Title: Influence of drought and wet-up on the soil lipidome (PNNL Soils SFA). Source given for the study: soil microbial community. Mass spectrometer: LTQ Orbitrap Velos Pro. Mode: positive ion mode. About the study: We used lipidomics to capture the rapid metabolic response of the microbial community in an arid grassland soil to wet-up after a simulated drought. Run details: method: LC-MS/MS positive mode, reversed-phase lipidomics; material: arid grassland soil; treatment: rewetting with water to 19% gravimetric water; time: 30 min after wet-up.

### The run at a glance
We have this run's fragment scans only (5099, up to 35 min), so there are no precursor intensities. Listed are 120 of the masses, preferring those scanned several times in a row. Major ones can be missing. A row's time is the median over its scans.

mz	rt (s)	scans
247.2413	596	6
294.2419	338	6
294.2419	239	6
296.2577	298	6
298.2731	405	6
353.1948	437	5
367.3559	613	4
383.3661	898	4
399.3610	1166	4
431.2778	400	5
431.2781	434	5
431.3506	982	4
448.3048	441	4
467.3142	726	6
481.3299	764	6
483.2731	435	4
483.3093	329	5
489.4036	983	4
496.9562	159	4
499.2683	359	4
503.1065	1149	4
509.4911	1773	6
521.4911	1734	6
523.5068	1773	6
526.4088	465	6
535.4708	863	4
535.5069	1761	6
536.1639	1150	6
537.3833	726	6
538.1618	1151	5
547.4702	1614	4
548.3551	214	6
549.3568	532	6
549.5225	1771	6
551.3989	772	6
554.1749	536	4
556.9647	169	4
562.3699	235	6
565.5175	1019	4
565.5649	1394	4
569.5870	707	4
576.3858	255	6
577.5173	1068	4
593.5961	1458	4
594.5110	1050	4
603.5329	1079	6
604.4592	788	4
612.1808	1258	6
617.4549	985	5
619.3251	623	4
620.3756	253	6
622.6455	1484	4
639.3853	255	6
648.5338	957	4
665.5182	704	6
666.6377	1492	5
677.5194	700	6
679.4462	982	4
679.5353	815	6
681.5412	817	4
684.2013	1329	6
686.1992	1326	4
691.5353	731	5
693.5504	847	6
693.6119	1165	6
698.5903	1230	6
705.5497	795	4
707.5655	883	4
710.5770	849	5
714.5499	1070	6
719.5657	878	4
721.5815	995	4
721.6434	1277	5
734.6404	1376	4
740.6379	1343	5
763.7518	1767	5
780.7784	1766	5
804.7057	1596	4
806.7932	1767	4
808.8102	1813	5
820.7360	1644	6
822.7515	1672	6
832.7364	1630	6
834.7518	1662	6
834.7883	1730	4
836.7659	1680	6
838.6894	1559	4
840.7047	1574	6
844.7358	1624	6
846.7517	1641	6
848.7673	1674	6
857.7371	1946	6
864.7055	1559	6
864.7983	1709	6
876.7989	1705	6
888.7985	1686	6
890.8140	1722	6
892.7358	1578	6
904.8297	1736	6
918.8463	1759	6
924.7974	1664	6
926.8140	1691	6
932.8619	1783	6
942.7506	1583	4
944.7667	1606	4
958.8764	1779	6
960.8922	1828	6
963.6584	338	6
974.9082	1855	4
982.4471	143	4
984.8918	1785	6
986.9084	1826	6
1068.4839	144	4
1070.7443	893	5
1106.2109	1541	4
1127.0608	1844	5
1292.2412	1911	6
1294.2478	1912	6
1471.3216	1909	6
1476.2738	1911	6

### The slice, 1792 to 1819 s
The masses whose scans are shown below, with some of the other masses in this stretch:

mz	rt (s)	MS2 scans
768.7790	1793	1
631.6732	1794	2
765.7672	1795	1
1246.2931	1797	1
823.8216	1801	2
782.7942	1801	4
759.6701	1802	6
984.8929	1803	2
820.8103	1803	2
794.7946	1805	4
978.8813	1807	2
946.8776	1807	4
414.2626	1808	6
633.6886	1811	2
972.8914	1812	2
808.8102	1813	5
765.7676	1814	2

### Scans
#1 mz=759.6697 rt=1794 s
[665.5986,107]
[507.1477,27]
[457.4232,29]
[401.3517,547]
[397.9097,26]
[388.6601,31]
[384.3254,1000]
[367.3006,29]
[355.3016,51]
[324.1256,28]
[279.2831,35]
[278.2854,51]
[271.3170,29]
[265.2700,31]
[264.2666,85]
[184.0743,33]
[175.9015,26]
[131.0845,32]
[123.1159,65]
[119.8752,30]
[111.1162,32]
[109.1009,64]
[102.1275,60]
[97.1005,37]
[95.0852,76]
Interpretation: Small ions: 123.1159 C9H15+, 109.1009 C8H13+, 102.1275 C6H16N+, 95.0852 C7H11+.

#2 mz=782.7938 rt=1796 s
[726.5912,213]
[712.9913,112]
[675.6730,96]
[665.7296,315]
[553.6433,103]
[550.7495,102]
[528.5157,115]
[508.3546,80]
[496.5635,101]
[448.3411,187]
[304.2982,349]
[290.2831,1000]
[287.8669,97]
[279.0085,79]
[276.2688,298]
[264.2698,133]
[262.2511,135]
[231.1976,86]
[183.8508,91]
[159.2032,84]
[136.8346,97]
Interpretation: Ion formula probably C50H104NO4+. This ion alone may not settle the call. Confidence 0.64.
Annotated peaks:
304.2982: C21H38N+
290.2831: C20H36N+
276.2688: C19H34N+
262.2511: C18H32N+

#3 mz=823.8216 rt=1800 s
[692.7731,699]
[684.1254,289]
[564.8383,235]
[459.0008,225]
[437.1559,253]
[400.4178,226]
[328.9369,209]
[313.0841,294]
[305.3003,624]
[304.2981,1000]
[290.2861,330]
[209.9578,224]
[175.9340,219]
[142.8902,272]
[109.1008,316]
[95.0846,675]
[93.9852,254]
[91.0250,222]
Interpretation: Ion formula probably C52H107N2O4+. This scan alone may not settle the call.

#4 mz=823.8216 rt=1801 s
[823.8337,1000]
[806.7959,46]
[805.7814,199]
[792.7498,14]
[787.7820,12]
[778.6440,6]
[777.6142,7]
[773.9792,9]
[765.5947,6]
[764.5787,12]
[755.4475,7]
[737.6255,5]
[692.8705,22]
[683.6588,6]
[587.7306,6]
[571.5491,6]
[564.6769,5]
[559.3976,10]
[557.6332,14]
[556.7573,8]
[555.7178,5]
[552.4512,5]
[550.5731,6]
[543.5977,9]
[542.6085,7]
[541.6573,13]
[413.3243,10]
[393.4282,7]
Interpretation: Ion formula probably C52H107N2O4+. This scan alone may not settle the call.

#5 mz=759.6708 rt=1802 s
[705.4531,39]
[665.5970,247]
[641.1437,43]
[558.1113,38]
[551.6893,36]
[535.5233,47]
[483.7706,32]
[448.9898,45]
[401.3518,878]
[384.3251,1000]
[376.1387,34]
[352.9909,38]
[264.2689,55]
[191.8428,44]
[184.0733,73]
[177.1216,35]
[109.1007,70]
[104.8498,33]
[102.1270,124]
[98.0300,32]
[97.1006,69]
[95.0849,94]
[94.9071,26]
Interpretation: Small ions: 109.1007 C8H13+, 102.1270 C6H16N+, 97.1006 C7H13+, 95.0849 C7H11+.

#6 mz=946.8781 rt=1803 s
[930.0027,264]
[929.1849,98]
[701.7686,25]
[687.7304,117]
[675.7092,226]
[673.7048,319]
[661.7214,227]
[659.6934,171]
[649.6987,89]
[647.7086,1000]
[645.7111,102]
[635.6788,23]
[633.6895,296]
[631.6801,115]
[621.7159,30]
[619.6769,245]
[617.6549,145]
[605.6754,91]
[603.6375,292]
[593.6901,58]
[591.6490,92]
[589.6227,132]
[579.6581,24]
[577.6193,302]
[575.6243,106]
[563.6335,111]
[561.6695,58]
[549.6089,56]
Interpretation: Ion formula probably C60H116NO6+.

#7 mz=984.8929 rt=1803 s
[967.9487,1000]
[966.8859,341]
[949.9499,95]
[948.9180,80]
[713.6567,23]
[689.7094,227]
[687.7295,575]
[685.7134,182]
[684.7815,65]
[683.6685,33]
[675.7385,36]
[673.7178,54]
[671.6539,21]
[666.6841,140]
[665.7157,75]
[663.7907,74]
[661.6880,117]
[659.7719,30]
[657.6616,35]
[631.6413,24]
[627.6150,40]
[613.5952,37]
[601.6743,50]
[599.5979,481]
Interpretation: The ion is C63H118NO6+.

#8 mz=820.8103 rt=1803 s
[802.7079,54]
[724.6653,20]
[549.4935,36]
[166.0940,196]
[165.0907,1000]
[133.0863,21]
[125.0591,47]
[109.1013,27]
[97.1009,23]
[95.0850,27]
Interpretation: The ion is C53H106NO4+. This scan alone may not settle the call. Confidence 0.91.
Annotated peaks:
165.0907: C10H13O2+
125.0591: C7H9O2+

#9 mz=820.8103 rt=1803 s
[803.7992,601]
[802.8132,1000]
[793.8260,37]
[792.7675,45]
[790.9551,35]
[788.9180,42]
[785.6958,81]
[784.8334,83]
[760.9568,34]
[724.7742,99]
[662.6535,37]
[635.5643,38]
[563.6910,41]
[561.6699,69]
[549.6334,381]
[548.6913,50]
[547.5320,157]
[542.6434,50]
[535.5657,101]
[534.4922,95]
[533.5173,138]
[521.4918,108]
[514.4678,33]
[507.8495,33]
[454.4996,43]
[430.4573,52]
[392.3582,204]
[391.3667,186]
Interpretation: Ion formula probably C53H106NO4+. This scan alone may not settle the call.

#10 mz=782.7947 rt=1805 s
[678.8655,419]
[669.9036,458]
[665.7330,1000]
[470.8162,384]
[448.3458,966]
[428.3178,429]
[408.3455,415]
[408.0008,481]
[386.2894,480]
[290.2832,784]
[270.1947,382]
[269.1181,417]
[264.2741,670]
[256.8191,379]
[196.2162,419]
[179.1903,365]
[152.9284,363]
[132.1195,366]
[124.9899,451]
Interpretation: Ion formula probably C50H104NO4+. This ion alone may not settle the call.

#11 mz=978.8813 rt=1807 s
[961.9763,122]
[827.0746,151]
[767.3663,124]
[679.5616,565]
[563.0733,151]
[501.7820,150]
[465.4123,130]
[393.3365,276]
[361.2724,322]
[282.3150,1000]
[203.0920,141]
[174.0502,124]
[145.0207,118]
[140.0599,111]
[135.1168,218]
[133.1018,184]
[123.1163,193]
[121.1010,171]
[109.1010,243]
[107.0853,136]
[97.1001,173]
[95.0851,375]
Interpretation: Small ions: 135.1168 C10H15+, 123.1163 C9H15+, 121.1010 C9H13+, 109.1010 C8H13+, 107.0853 C8H11+, 97.1001 C7H13+, 95.0851 C7H11+.

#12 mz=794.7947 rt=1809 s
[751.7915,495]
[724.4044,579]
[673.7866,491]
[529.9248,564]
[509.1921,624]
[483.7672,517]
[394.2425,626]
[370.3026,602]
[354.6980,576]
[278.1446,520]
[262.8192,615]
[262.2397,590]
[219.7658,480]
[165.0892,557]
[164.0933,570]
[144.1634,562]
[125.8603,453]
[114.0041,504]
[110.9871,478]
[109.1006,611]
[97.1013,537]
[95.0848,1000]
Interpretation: Ion formula probably C51H104NO4+.

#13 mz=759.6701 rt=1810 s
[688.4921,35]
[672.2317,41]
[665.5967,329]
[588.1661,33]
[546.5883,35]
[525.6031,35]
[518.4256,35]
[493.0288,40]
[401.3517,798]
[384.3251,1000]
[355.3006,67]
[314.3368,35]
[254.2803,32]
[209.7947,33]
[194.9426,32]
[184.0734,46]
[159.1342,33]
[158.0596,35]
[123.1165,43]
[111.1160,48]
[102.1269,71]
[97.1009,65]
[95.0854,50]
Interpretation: Small ions: 102.1269 C6H16N+, 97.1009 C7H13+, 95.0854 C7H11+. Tentative formulas, best first: C44H92N2O5P+, score 0.10; C46H87N4O4+, score 0.09.

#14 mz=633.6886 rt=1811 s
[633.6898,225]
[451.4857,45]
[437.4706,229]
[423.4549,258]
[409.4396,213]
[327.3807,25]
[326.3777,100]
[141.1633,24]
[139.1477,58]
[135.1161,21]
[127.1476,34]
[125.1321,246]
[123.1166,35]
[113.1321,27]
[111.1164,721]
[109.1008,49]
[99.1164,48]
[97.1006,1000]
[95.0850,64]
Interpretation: C44H89O+; most likely C44H88O as [M+H]+. No structure assigned. Confidence 0.86.
Annotated peaks:
633.6898: precursor
451.4857: C31H63O+
437.4706: C30H61O+
423.4549: C29H59O+
409.4396: C28H57O+
139.1477: C10H19+
125.1321: C9H17+
111.1164: C8H15+
109.1008: C8H13+
99.1164: C7H15+
97.1006: C7H13+
95.0850: C7H11+
Structure candidates for C44H88O [M+H]+, most likely first:
2-dotetracontyloxirane, CCCCCCCCCCCCCCCCCCCCCCCCCCCCCCCCCCCCCCCCCCC1CO1 4%
tetratetracontan-22-one, CCCCCCCCCCCCCCCCCCCCCCC(=O)CCCCCCCCCCCCCCCCCCCCC 4%
not listed 92%

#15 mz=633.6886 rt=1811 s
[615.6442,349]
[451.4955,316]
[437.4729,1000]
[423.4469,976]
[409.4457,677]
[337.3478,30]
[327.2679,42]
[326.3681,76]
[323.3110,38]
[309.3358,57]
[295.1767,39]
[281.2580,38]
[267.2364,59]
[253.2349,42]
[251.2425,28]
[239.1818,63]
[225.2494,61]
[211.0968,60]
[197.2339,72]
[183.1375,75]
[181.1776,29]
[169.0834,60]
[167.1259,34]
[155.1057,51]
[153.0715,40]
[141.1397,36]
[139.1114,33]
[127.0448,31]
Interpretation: Ion formula probably C44H89O+. This scan alone may not settle the call. Some main peaks are unassigned, so the spectrum may be mixed.

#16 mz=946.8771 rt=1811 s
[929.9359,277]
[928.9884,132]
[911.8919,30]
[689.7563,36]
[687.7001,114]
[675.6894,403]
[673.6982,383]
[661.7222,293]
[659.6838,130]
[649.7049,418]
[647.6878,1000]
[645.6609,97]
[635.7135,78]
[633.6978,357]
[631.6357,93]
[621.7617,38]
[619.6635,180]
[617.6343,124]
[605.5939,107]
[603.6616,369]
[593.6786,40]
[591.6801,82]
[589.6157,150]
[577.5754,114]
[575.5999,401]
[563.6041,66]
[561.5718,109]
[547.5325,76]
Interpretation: Ion formula probably C60H116NO6+.

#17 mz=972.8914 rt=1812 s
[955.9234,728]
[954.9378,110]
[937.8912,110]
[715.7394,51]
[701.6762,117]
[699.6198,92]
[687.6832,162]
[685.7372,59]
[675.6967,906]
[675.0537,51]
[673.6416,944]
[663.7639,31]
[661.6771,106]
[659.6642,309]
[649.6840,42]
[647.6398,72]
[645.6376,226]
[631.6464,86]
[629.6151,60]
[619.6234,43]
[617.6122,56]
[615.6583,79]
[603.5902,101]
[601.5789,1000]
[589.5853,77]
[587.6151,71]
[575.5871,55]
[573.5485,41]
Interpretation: Ion formula probably C62H118NO6+.

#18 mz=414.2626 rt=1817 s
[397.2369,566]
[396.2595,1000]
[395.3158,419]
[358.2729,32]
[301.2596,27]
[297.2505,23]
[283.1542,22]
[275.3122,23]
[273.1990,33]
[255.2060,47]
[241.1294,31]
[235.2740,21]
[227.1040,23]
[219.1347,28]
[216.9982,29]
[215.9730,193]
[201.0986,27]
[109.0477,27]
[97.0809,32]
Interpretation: Ion formula probably C25H36NO4+.

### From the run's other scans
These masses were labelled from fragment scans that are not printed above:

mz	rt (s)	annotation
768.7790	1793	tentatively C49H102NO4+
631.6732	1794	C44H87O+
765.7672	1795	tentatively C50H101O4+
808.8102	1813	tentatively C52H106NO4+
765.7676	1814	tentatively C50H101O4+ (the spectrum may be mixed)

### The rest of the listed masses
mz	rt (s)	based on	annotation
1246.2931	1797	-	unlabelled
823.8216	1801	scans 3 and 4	tentatively C52H107N2O4+
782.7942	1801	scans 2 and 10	tentatively C50H104NO4+
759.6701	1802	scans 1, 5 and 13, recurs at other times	unlabelled (perhaps background, or a peak's tail)
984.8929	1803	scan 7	probably C63H118NO6+
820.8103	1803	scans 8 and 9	probably C53H106NO4+
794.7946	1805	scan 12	tentatively C51H104NO4+
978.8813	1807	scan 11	unlabelled
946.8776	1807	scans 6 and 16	tentatively C60H116NO6+
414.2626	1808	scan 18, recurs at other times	tentatively C25H36NO4+ (perhaps background, or a peak's tail)
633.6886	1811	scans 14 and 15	probably C44H88O [M+H]+
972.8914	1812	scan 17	tentatively C62H118NO6+